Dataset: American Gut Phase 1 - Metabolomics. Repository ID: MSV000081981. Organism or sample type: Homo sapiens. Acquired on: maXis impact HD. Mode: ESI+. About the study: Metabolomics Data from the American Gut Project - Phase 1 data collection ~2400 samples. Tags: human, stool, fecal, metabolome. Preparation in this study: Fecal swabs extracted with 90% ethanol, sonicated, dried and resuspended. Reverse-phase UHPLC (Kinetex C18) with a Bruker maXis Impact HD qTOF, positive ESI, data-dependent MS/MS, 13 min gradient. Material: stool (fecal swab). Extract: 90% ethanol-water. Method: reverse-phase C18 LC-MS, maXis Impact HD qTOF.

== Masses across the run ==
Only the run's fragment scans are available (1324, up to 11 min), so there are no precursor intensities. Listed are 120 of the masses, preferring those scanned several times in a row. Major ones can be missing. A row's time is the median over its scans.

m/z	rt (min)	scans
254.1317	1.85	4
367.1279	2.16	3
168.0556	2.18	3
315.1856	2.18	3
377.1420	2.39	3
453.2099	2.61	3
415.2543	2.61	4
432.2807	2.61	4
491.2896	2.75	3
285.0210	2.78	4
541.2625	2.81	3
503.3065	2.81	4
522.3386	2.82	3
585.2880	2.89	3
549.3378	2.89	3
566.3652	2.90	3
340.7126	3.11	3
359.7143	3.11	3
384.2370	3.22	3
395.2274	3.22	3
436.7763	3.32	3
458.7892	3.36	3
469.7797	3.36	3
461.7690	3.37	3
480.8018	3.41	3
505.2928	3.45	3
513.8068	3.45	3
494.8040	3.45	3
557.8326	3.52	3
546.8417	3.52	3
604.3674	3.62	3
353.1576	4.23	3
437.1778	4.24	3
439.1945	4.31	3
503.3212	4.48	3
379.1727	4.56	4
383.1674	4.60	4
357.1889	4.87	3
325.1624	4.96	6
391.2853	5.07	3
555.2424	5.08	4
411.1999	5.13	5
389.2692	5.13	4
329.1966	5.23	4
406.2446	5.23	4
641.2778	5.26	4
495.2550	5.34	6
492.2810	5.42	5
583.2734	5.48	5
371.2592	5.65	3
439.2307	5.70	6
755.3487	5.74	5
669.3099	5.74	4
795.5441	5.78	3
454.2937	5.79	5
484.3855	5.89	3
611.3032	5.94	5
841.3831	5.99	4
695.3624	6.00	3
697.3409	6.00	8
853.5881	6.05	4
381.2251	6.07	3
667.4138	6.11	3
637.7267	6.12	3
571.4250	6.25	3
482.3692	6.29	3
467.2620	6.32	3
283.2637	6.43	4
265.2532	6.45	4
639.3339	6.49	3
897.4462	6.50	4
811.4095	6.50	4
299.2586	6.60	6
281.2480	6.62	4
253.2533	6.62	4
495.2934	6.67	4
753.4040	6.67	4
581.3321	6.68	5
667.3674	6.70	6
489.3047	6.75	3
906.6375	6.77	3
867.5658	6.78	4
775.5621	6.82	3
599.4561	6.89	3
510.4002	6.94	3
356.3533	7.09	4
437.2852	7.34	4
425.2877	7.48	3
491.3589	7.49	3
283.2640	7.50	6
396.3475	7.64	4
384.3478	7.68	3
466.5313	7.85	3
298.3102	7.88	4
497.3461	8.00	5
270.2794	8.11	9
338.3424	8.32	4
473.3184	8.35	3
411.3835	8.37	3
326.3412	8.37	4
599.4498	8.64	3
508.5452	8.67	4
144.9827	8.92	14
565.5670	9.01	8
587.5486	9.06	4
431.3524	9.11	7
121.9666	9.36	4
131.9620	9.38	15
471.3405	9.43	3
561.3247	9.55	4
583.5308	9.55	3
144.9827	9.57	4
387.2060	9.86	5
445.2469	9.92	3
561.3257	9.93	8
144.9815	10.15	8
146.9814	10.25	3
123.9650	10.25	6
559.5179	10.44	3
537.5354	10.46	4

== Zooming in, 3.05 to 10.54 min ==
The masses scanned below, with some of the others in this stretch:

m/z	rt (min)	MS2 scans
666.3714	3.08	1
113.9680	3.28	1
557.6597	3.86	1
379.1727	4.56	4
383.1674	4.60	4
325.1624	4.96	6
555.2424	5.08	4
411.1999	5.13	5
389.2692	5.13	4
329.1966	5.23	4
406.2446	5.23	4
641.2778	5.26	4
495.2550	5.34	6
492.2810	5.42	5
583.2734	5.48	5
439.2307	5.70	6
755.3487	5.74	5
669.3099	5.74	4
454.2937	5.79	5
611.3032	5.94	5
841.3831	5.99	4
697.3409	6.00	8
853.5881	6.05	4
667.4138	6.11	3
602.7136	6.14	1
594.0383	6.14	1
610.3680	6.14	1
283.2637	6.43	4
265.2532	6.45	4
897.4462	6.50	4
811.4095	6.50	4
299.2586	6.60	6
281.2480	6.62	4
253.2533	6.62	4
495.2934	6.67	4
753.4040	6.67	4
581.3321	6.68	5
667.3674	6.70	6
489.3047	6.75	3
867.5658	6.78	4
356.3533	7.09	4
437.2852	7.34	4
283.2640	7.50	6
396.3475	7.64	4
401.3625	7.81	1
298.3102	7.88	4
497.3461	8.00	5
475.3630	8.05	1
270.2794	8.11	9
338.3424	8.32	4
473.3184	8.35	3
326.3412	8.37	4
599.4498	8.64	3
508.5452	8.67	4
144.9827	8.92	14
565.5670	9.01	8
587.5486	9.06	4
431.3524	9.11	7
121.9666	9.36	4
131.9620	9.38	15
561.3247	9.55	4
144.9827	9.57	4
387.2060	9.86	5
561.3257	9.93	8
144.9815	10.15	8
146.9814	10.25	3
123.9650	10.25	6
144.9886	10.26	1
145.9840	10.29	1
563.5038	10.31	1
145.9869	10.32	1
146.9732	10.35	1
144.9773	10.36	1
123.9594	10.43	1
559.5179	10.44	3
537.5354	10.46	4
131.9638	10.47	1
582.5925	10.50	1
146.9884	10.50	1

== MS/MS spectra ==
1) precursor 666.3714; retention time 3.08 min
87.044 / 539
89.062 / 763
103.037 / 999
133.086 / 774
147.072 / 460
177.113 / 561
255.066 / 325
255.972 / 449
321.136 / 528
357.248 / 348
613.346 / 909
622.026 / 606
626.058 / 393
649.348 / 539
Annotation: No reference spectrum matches. Formula: undetermined. Fragments with one fitting formula: 133.086 C6H13O3+, 87.044 C4H7O2+.

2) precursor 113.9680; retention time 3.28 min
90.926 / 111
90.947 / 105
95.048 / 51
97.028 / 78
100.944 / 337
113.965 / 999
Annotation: Likely inorganic or metal-containing ion.

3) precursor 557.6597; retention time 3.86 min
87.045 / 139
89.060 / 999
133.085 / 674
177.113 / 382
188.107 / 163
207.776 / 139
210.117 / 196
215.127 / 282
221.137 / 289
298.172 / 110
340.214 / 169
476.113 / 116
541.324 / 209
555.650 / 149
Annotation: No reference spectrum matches. Formula: undetermined. Fragments with one fitting formula: 89.060 C4H9O2+, 87.045 C4H7O2+.

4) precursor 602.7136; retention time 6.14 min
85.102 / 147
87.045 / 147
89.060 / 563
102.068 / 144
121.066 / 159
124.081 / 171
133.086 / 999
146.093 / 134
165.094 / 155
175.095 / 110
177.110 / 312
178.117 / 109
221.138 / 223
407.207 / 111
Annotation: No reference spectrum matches. Formula: undetermined. Fragments with one fitting formula: 121.066 C8H9O+, 89.060 C4H9O2+, 87.045 C4H7O2+, 85.102 C6H13+.

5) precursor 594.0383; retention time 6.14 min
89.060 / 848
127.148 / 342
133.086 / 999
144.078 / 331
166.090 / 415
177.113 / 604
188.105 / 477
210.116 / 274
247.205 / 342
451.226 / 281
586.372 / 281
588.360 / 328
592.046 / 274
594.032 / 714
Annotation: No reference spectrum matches. Formula: undetermined. Fragments with one fitting formula: 133.086 C6H13O3+, 127.148 C9H19+, 89.060 C4H9O2+.

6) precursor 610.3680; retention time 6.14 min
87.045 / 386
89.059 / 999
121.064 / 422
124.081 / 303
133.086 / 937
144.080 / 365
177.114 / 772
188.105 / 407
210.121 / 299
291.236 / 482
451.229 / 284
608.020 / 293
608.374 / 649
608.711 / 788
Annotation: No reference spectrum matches. Formula: undetermined. Fragments with one fitting formula: 144.080 C10H10N+, 133.086 C6H13O3+, 89.059 C4H9O2+, 87.045 C4H7O2+.

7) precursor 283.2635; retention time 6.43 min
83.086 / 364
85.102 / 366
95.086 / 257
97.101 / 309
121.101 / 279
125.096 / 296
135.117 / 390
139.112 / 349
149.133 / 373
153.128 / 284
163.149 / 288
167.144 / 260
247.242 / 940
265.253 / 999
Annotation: The ion is C18H35O2+.
Peak formulas, by exact mass:
  265.253 C18H33O+ (loss of H2O)
  247.242 C18H31+ (loss of 2 H2O)
  167.144 C11H19O+
  153.128 C10H17O+
  149.133 C11H17+
  139.112 C9H15O+
  135.117 C10H15+
  125.096 C8H13O+
  121.101 C9H13+
  97.101 C7H13+
  95.086 C7H11+
  85.102 C6H13+
  83.086 C6H11+

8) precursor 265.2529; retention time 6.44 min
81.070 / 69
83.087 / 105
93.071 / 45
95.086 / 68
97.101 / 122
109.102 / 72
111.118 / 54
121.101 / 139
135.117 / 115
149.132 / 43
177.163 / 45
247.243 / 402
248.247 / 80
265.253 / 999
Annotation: The ion is C18H33O+. Likely class: Fatty Acyls.
Peak formulas, by exact mass:
  265.253 C18H33O+ precursor
  247.243 C18H31+ (loss of H2O)
  177.163 C13H21+ (loss of C5H12O)
  149.132 C11H17+
  135.117 C10H15+
  121.101 C9H13+
  109.102 C8H13+
  97.101 C7H13+
  95.086 C7H11+
  81.070 C6H9+

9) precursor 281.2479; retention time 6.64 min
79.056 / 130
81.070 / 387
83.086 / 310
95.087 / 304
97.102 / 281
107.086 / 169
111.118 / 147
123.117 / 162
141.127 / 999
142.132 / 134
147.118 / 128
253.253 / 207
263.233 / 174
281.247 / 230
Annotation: The ion is C18H33O2+.
Peak formulas, by exact mass:
  281.247 C18H33O2+ precursor
  253.253 C17H33O+ (loss of CO)
  141.127 C9H17O+
  123.117 C9H15+
  107.086 C8H11+
  83.086 C6H11+
  81.070 C6H9+

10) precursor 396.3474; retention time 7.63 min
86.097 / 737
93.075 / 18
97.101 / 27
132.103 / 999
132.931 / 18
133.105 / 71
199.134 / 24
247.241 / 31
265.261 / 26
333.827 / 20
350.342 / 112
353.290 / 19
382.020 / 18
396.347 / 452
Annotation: FA 18:1 amide of leucine, C24H45NO3, [M+H]+ (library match).
Peak formulas, by exact mass:
  396.347 C24H46NO3+ precursor
  350.342 C23H44NO+ (loss of CH2O2)
  97.101 C7H13+
  86.097 C5H12N+

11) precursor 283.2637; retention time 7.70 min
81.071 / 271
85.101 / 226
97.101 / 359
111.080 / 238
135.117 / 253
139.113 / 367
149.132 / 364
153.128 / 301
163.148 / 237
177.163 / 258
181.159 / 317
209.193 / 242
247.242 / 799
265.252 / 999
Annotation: The ion is C18H35O2+.
Peak formulas, by exact mass:
  265.252 C18H33O+ (loss of H2O)
  247.242 C18H31+ (loss of 2 H2O)
  181.159 C12H21O+
  153.128 C10H17O+
  149.132 C11H17+
  135.117 C10H15+
  111.080 C7H11O+
  97.101 C7H13+
  85.101 C6H13+

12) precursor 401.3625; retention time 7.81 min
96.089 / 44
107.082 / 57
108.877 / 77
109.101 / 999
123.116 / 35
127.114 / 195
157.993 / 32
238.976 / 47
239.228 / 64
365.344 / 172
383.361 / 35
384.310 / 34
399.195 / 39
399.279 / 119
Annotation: The ion is C24H49O4+. Another ion of the same compound would help confirm this.
Peak formulas, by exact mass:
  109.101 C8H13+

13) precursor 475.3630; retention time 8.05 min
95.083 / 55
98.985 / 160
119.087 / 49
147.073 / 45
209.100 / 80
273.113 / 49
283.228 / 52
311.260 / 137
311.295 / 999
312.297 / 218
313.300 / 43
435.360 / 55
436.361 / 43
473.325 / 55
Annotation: The ion is C26H51O7+.
Structure candidates for C26H50O7 [M+H]+, most likely first:
  2-[2-[2-(2-octadecanoyloxyethoxy)ethoxy]ethoxy]acetic acid, CCCCCCCCCCCCCCCCCC(=O)OCCOCCOCCOCC(=O)O: 0.20
  CCCCCCCCCCCCCCCC(CC(=O)OCC)OC1OC(C)C(O)C(O)C1O: 0.14
  bhos#36, CC1OC(OCCCCCCCCCCCCCCCCCC(O)CC(=O)O)C(O)CC1O: 0.07
  bhas#36, CC(CCCCCCCCCCCCCCCC(O)CC(=O)O)OC1OC(C)C(O)CC1O: 0.03
  none of these: 0.56
Peak formulas, by exact mass:
  311.295 C20H39O2+
  283.228 C17H31O3+

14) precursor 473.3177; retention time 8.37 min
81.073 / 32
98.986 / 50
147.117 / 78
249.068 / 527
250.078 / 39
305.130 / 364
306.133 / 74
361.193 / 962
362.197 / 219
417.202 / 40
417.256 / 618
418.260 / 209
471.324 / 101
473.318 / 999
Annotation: Likely formula C29H45O3P ([M+H]+, ion C29H46O3P+). Likely class: Benzene and substituted derivatives.
Structure candidates for C29H45O3P [M+H]+, most likely first:
  CC(C)(C)c1ccc(OP(C)(=O)Oc2ccc(C(C)(C)C)cc2C(C)(C)C)c(C(C)(C)C)c1: 0.25
  bis(2,4-ditert-butylphenyl) methyl phosphite, COP(Oc1ccc(C(C)(C)C)cc1C(C)(C)C)Oc1ccc(C(C)(C)C)cc1C(C)(C)C: 0.14
  Cc1cc(C(C)(C)C)c(OP(O)Oc2ccc(C(C)(C)C)cc2C(C)(C)C)c(C(C)(C)C)c1: 0.11
  none of these: 0.50
Peak formulas, by exact mass:
  473.318 C29H46O3P+ precursor
  417.256 C25H38O3P+ (loss of C4H8)
  361.193 C21H30O3P+
  305.130 C17H22O3P+
  147.117 C11H15+

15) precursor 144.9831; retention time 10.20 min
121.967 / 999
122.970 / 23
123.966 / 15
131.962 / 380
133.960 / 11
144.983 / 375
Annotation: Best ion formula, uncertain: C5H2N2NaS+. A better scan would help confirm this. Some main peaks are unassigned, so the spectrum may be mixed.

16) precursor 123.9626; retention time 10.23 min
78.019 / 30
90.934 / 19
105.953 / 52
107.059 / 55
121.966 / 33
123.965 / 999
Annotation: Likely inorganic or metal-containing ion. A better scan would help confirm this.

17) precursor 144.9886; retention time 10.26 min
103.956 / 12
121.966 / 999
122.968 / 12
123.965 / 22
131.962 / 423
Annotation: Likely inorganic or metal-containing ion.

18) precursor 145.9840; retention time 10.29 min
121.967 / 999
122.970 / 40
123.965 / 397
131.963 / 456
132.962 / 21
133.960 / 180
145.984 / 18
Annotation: Likely inorganic or metal-containing ion.

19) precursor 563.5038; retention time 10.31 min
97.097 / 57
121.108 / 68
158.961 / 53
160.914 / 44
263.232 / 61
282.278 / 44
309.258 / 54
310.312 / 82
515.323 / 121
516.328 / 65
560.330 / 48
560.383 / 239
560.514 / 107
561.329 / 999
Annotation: The ion is C36H67O4+. A better scan would help confirm this. Some main peaks are unassigned, so the spectrum may be mixed.

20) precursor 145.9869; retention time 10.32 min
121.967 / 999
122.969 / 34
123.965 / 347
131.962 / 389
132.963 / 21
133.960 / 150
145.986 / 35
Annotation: Likely inorganic or metal-containing ion.

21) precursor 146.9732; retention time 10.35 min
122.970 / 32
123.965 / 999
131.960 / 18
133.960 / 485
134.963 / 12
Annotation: Likely inorganic or metal-containing ion.

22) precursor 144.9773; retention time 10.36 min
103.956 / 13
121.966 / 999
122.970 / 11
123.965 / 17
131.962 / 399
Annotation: Likely inorganic or metal-containing ion.

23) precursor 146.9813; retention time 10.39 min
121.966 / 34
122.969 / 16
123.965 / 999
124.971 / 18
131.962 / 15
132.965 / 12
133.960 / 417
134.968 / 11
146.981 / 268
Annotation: Likely inorganic or metal-containing ion.

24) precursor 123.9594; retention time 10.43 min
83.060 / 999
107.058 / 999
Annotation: Likely inorganic or metal-containing ion. A better scan would help confirm this.

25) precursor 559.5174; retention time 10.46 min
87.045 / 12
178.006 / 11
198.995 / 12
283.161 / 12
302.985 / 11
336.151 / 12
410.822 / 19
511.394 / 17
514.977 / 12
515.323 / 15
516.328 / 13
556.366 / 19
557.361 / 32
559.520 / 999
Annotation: Best ion formula, uncertain: C34H68N2NaO2+. Another ion of the same compound would help confirm this.

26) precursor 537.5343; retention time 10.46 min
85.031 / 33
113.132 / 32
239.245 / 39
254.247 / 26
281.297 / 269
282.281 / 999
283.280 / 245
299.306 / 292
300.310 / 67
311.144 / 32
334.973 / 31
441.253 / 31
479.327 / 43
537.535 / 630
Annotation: The ion is C34H69N2O2+. A better scan would help confirm this.

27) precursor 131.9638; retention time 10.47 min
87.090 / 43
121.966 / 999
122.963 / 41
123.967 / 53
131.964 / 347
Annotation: Likely inorganic or metal-containing ion.

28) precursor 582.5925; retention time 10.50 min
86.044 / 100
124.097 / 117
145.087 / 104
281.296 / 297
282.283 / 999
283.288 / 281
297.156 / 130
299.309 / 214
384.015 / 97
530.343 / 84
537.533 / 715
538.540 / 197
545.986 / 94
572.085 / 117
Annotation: Best ion formula, uncertain: C36H76N3O2+. A better scan would help confirm this.

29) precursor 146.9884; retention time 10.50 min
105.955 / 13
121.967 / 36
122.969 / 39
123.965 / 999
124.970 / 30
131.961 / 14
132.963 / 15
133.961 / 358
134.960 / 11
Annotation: Likely inorganic or metal-containing ion.

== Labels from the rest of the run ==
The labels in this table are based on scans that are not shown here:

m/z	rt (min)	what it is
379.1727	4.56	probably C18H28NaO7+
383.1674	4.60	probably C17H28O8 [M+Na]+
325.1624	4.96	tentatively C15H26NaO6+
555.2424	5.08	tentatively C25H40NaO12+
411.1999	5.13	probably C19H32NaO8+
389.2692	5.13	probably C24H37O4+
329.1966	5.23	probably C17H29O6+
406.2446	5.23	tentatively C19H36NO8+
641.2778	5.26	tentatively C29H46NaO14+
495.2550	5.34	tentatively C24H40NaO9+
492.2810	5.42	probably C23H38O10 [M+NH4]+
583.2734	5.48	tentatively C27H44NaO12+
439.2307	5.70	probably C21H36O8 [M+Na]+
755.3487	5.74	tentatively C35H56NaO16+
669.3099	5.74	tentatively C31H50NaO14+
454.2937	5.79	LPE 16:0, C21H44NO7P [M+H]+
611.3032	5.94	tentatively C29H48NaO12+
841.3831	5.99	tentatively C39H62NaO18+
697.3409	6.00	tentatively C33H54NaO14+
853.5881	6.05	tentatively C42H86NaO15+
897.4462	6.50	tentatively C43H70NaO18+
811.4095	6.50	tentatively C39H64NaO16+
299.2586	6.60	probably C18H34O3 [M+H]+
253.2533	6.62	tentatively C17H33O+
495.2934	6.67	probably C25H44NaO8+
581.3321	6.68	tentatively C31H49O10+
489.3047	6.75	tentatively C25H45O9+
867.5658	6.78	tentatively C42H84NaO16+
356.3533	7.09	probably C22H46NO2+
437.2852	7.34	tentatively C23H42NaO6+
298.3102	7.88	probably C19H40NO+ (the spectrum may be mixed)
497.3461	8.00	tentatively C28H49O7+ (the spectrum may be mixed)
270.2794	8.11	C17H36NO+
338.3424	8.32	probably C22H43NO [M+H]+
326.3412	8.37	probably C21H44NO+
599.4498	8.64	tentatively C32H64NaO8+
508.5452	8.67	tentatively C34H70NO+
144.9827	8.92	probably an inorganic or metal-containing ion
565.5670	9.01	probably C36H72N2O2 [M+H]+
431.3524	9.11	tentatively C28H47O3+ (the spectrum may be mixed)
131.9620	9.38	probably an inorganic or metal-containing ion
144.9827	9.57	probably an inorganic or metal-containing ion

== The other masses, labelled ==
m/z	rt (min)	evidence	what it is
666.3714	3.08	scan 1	no label
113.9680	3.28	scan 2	probably an inorganic or metal-containing ion
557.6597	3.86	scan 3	no label
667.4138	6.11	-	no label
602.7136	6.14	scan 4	no label
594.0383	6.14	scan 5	no label
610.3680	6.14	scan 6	no label
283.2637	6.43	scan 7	C18H35O2+
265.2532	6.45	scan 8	C18H33O+
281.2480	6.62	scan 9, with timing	probably [M+H-H2O]+ of the molecule that gives 299.2586 (C18H34O3)
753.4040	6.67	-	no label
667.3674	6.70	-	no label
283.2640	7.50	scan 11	C18H35O2+
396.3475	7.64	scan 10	putatively FA 18:1 amide of leucine, C24H45NO3 [M+H]+
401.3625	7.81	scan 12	probably C24H49O4+
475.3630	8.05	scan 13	C26H51O7+
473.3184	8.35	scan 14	probably C29H45O3P [M+H]+
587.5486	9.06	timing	probably [M+Na]+ of the molecule that gives 565.5670 (C36H72N2O2)
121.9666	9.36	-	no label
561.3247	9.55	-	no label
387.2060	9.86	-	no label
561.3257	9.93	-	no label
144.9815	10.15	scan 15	tentatively C5H2N2NaS+ (the spectrum may be mixed)
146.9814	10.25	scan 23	probably an inorganic or metal-containing ion
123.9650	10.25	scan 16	probably an inorganic or metal-containing ion
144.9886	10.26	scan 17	probably an inorganic or metal-containing ion
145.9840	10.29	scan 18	probably an inorganic or metal-containing ion
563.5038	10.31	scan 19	probably C36H67O4+ (the spectrum may be mixed)
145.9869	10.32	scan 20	probably an inorganic or metal-containing ion
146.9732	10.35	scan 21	probably an inorganic or metal-containing ion
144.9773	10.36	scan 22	probably an inorganic or metal-containing ion
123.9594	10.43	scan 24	probably an inorganic or metal-containing ion
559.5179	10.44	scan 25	tentatively C34H68N2NaO2+
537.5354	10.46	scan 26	probably C34H69N2O2+
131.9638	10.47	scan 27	probably an inorganic or metal-containing ion
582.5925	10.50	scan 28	tentatively C36H76N3O2+
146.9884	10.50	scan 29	probably an inorganic or metal-containing ion

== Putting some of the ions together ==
- At 6.60 min, 2 masses probably come from one molecule, C18H34O3: 299.2586 [M+H]+ and 281.2480 [M+H-H2O]+.
- At 9.01 min, 2 masses probably come from one molecule, C36H72N2O2: 565.5670 [M+H]+ and 587.5486 [M+Na]+.